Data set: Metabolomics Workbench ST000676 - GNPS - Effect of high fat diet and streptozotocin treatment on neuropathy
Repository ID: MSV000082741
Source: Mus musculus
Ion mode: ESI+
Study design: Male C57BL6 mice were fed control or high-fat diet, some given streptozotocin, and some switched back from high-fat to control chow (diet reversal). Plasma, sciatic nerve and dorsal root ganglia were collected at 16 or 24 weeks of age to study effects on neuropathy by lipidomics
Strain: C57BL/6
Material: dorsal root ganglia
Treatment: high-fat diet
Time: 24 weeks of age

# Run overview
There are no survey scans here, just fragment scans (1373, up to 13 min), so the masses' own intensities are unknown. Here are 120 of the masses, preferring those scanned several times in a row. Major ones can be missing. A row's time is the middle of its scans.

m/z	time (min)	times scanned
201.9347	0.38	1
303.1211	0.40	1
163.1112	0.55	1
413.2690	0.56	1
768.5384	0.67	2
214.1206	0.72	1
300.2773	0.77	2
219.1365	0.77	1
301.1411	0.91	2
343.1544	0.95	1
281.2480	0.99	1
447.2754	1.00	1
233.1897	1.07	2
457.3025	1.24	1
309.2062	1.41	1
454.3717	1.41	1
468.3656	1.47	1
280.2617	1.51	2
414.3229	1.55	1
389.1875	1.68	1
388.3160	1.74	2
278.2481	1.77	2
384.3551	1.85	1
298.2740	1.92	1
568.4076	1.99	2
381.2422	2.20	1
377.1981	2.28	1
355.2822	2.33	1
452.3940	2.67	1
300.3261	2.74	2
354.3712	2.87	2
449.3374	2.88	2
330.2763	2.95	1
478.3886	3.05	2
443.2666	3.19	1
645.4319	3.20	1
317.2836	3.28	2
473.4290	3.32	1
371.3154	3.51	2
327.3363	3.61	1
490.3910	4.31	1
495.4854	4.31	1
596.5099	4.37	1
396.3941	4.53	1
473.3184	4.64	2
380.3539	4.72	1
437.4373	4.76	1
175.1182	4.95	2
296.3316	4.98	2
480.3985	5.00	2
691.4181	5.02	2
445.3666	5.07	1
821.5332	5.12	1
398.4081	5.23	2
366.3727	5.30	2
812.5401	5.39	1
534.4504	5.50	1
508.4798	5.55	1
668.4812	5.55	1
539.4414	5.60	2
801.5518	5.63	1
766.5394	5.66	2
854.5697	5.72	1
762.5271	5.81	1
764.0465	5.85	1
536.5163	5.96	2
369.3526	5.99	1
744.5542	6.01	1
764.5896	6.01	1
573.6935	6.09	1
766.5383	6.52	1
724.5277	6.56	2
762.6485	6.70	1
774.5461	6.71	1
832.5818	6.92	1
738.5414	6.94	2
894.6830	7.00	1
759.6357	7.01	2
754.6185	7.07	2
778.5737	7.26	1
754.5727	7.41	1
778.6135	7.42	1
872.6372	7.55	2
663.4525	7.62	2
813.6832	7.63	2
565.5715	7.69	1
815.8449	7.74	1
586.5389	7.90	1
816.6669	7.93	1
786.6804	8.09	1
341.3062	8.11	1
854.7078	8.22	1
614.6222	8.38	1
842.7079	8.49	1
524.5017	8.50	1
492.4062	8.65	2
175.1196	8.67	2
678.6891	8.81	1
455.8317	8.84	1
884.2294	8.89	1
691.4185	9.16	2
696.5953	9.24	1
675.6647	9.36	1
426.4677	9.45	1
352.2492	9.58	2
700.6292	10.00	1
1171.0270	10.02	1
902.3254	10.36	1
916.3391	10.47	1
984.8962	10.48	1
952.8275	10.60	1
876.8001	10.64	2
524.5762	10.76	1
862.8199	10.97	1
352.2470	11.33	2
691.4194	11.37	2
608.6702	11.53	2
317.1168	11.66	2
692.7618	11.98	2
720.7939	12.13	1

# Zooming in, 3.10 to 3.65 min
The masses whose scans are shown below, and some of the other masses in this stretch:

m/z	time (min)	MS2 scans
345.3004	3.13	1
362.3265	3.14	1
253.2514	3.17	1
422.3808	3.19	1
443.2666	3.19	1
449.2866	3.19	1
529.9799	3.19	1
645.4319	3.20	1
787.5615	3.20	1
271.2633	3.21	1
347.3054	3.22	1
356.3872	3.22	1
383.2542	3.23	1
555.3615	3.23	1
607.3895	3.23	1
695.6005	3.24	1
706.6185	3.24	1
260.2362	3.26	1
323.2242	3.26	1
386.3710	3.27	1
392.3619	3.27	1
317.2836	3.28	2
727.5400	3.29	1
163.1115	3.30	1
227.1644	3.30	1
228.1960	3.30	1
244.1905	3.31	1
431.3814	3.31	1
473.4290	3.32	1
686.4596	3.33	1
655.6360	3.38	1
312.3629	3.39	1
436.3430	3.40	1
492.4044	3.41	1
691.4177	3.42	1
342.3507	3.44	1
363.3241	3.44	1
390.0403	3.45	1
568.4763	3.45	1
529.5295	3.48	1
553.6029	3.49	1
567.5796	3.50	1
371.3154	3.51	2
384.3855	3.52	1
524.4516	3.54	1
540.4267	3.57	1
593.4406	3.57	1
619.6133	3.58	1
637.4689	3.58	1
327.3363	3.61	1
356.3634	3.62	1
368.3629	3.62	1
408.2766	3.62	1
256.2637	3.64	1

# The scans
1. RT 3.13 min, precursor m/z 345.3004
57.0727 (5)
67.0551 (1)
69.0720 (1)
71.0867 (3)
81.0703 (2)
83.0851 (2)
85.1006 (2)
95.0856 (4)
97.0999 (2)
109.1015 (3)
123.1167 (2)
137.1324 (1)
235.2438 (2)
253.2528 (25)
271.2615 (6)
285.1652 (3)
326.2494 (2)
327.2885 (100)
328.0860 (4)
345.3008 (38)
The ion is C20H41O4+. Likely class: Glycerolipids.
Peak formulas, by exact mass: 95.0856: C7H11+; 253.2528: C17H33O+ (C3H8O3 lost); 271.2615: C17H35O2+ (C3H6O2 lost); 327.2885: C20H39O3+ (H2O lost); 345.3008: precursor

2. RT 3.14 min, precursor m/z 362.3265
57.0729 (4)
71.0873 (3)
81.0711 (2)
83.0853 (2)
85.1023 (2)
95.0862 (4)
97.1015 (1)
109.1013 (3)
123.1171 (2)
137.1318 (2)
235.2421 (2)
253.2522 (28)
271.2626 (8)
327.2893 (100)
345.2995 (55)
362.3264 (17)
Probably MG 17:0, C20H40O4, as [M+NH4]+.
Peak formulas, by exact mass: 253.2522: C17H33O+; 271.2626: C17H35O2+ (C3H9NO2 lost); 327.2893: C20H39O3+ (H2O + NH3 lost); 345.2995: C20H41O4+ (NH3 lost); 362.3264: precursor

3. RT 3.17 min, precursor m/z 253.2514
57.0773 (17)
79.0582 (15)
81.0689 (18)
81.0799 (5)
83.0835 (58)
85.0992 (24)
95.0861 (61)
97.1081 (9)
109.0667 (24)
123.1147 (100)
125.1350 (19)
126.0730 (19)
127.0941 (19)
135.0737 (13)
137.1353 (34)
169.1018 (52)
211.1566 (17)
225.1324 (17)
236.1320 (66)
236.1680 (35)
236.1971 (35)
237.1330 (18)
By mass alone: 95.0861 C7H11+. No confident formula. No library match.

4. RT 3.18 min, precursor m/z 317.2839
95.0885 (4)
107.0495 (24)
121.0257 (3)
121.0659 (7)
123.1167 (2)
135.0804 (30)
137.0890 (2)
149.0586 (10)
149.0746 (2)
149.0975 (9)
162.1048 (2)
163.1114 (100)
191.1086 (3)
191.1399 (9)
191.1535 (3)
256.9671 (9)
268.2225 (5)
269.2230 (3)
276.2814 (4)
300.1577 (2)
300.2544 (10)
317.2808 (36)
Formula candidates: C22H37O+ 0.64. Assuming C22H37O+: assigned product ions: 163.1114 C11H15O+, 135.0804 C9H11O+, 107.0495 C7H7O+. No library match.

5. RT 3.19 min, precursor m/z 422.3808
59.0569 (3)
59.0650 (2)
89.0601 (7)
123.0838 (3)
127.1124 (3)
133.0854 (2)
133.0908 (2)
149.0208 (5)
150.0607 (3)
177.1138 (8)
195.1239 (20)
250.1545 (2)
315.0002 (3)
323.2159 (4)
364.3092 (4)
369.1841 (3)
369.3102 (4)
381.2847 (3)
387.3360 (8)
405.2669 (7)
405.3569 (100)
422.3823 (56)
Tentative composition C23H52NO5+. A better scan would help confirm this.
Ranked candidates for C23H48O5 [M+NH4]+: 0.28 2-[2-[2-(2-pentadecoxyethoxy)ethoxy]ethoxy]ethanol, CCCCCCCCCCCCCCCOCCOCCOCCOCCO; 0.72 something else
Peak formulas, by exact mass: 405.3569: C23H49O5+ (NH3 lost); 422.3823: precursor

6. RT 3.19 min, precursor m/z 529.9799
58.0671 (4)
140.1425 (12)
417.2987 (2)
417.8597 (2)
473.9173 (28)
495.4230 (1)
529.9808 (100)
Precursor loses C4H8 to 473.9173. By mass alone: 140.1425 C9H18N+. No confident formula. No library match.

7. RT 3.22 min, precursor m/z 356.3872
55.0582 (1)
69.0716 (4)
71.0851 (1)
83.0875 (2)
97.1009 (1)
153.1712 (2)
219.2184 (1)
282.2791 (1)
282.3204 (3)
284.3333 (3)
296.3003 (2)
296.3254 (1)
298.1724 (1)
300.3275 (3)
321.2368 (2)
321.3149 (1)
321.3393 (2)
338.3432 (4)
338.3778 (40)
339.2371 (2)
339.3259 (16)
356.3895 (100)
Likely formula C23H49NO ([M+H]+, ion C23H50NO+).
Ranked candidates for C23H49NO [M+H]+: 0.07 23-aminotricosan-1-ol, NCCCCCCCCCCCCCCCCCCCCCCCO; 0.03 1-aminotricosan-2-ol, CCCCCCCCCCCCCCCCCCCCCC(O)CN; 0.90 something else
Peak formulas, by exact mass: 300.3275: C19H42NO+ (C4H8 lost); 338.3778: C23H48N+ (H2O lost); 356.3895: precursor

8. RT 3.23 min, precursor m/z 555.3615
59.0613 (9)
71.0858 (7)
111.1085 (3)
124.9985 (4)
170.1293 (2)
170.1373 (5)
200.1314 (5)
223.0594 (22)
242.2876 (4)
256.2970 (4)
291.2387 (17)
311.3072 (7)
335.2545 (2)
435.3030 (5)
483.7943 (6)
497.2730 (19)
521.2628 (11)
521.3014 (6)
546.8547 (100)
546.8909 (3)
By mass alone: 71.0858 C5H11+, 59.0613 C2H7N2+. No confident formula. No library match.

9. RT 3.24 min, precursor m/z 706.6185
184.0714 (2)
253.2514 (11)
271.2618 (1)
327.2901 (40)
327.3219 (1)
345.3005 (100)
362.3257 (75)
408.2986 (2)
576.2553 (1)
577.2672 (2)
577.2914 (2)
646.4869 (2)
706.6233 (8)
A weak lead: MG 17:0, C20H40O4, [2M+NH4]+. Another ion of the same compound would help confirm this.
Peak formulas, by exact mass: 253.2514: C17H33O+; 327.2901: C20H39O3+; 345.3005: C20H41O4+; 362.3257: C20H44NO4+; 706.6233: precursor

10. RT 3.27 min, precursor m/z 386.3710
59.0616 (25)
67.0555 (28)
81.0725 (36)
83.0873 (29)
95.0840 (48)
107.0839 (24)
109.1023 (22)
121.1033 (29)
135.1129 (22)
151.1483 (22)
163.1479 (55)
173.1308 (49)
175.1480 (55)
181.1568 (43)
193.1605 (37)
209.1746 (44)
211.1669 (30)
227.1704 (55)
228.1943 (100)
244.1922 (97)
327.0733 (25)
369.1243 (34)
By mass alone: 163.1479 C12H19+, 151.1483 C11H19+. No confident formula. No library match.

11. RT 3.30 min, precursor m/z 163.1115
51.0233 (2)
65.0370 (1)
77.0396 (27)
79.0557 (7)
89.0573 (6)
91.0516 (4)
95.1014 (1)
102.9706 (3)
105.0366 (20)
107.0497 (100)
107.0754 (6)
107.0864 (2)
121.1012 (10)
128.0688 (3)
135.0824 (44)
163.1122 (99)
Tentative composition C11H15O+. A better scan would help confirm this.
Peak formulas, by exact mass: 107.0497: C7H7O+ (C4H8 lost); 121.1012: C9H13+ (C2H2O lost); 163.1122: precursor

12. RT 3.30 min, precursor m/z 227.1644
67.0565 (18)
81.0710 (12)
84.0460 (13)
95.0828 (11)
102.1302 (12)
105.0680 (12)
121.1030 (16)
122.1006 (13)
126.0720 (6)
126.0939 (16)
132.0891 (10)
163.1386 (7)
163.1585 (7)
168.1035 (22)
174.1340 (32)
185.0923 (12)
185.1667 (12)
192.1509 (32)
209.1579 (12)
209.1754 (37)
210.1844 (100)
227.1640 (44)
Tentative composition C13H23O3+. This spectrum alone may not be enough to confirm it.

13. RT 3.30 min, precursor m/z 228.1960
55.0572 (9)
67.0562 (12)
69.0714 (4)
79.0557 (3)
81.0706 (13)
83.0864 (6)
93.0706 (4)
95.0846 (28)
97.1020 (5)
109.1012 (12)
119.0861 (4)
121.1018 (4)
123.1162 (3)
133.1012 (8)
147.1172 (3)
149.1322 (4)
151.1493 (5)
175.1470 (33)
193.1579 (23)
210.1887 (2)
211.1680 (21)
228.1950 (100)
The ion is C13H26NO2+. Likely class: Fatty Acyls.
Peak formulas, by exact mass: 81.0706: C6H9+ (C7H17NO2 lost); 83.0864: C6H11+ (C7H15NO2 lost); 93.0706: C7H9+; 95.0846: C7H11+ (C6H15NO2 lost); 97.1020: C7H13+ (C6H13NO2 lost); 109.1012: C8H13+ (C5H13NO2 lost); 119.0861: C9H11+; 121.1018: C9H13+; 123.1162: C9H15+ (C4H11NO2 lost); 133.1012: C10H13+; 147.1172: C11H15+; 149.1322: C11H17+; 175.1470: C13H19+ (2 H2O + NH3 lost); 193.1579: C13H21O+ (H2O + NH3 lost); 211.1680: C13H23O2+ (NH3 lost); 228.1950: precursor

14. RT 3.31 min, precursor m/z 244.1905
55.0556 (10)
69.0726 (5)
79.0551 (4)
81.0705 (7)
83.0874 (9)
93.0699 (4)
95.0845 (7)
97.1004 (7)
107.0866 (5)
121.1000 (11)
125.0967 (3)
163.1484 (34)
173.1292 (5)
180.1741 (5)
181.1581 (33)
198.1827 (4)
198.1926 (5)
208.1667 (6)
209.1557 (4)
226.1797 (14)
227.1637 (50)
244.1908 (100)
The ion is C13H26NO3+. Likely class: Fatty Acyls.
Ranked candidates for C13H25NO3 [M+H]+: 0.11 13-amino-13-oxotridecanoic acid, NC(=O)CCCCCCCCCCCC(=O)O (in silico); 0.89 something else
Peak formulas, by exact mass: 79.0551: C6H7+; 81.0705: C6H9+ (C7H17NO3 lost); 93.0699: C7H9+; 95.0845: C7H11+ (C6H15NO3 lost); 97.1004: C7H13+ (C6H13NO3 lost); 125.0967: C8H13O+ (C5H13NO2 lost); 163.1484: C12H19+; 180.1741: C12H22N+ (CH2O2 + H2O lost); 181.1581: C12H21O+ (CH5NO2 lost); 226.1797: C13H24NO2+ (H2O lost); 227.1637: C13H23O3+ (NH3 lost); 244.1908: precursor

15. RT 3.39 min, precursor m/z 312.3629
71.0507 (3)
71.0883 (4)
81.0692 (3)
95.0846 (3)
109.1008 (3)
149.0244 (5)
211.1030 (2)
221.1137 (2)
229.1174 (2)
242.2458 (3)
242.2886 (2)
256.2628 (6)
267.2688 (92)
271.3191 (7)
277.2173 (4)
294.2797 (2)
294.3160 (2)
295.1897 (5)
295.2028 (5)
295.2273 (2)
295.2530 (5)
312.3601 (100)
Tentative composition C21H46N+. A better scan would help confirm this.

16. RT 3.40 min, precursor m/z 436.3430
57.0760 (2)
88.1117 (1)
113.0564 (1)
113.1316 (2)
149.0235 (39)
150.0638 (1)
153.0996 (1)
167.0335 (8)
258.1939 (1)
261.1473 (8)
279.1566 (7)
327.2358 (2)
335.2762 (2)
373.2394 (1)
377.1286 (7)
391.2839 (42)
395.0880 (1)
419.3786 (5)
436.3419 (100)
Likely formula C26H42O4 ([M+NH4]+, ion C26H46NO4+). Likely class: Benzene and substituted derivatives. A better scan would help confirm this.
Peak formulas, by exact mass: 113.1316: C8H17+; 149.0235: C8H5O3+; 167.0335: C8H7O4+; 391.2839: C24H39O4+ (C2H7N lost); 436.3419: precursor

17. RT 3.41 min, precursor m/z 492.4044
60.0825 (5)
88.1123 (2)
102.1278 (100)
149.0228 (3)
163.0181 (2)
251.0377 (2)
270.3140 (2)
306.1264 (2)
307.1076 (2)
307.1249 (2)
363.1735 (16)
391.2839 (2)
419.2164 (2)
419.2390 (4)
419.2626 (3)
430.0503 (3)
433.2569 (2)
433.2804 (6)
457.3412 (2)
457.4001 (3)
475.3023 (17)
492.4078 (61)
Tentative composition C30H54NO4+. A better scan would help confirm this.

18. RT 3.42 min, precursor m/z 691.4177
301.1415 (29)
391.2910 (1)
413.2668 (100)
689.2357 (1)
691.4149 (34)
Tentative composition C40H60NaO8+.

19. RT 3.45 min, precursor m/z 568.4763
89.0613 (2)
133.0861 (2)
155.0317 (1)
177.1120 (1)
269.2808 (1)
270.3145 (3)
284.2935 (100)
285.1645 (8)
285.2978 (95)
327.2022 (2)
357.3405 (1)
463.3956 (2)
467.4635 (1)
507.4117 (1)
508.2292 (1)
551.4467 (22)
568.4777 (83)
Tentative composition C30H66NO8+. A better scan would help confirm this.

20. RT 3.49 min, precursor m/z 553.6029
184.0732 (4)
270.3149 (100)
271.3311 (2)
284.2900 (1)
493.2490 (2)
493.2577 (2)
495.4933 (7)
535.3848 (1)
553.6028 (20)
Formula candidates: C36H77N2O+ 0.17. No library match.

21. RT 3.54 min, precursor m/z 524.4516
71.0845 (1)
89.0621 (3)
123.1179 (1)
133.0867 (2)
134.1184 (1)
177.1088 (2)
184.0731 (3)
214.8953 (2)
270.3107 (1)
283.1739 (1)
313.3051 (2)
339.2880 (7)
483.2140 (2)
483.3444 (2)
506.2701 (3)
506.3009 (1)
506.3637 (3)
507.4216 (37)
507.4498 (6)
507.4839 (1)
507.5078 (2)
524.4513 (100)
The ion is C28H62NO7+. A better scan would help confirm this.

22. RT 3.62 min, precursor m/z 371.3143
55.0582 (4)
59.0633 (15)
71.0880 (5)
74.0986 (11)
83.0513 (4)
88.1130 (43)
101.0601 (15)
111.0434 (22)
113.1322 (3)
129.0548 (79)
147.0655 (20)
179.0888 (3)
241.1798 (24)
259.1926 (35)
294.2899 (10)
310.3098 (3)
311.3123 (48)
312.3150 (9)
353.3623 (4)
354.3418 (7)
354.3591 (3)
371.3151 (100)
Likely formula C22H42O4 ([M+H]+, ion C22H43O4+). Likely class: Fatty Acyls.
Peak formulas, by exact mass: 101.0601: C5H9O2+; 111.0434: C6H7O2+; 129.0548: C6H9O3+; 147.0655: C6H11O4+; 241.1798: C14H25O3+ (C8H18O lost); 371.3151: precursor

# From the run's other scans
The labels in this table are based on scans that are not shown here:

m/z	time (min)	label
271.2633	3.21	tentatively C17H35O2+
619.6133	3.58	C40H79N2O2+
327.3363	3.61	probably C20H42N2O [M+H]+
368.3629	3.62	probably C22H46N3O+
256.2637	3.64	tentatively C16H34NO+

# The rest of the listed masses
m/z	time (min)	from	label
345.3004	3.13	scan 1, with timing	probably [M+H]+ of the molecule that gives 362.3265 (likely MG 17:0)
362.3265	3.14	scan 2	likely MG 17:0, C20H40O4 [M+NH4]+
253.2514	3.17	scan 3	not assigned
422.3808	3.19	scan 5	tentatively C23H52NO5+
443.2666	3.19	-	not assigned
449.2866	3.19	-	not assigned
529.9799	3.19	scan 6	not assigned
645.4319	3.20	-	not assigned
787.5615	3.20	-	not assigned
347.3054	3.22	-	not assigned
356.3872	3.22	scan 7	probably C23H49NO [M+H]+
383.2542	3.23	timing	probably [M+K]+ of the molecule that gives 706.6185 (tentatively MG 17:0)
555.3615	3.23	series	likely an ethoxylated polymer, in a series with steps of C2H4O
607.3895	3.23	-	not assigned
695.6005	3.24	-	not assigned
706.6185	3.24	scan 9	tentatively MG 17:0, C20H40O4 [2M+NH4]+
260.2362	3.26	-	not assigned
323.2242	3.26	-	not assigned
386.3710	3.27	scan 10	not assigned
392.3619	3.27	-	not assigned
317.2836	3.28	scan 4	not assigned
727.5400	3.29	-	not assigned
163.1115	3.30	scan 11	tentatively C11H15O+
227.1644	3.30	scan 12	tentatively C13H23O3+
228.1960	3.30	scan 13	C13H26NO2+
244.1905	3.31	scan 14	C13H26NO3+
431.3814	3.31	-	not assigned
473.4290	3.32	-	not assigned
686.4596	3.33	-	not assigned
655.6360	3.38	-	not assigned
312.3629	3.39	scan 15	tentatively C21H46N+
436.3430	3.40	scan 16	probably C26H42O4 [M+NH4]+
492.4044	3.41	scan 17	tentatively C30H54NO4+
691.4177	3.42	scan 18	tentatively C40H60NaO8+
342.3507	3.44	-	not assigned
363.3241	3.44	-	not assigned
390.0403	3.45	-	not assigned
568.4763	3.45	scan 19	tentatively C30H66NO8+
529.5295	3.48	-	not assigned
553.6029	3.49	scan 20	not assigned
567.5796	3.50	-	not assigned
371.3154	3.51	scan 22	probably C22H42O4 [M+H]+
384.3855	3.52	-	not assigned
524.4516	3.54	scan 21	probably C28H62NO7+
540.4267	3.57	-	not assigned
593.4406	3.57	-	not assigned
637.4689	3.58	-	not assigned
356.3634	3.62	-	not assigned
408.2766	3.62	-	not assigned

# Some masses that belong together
- At 3.14 min, 2 masses probably come from one molecule, likely MG 17:0 (C20H40O4): 362.3265 [M+NH4]+ and 345.3004 [M+H]+.
- At 3.24 min, 2 masses probably come from one molecule, tentatively MG 17:0 (C20H40O4): 706.6185 [2M+NH4]+ and 383.2542 [M+K]+.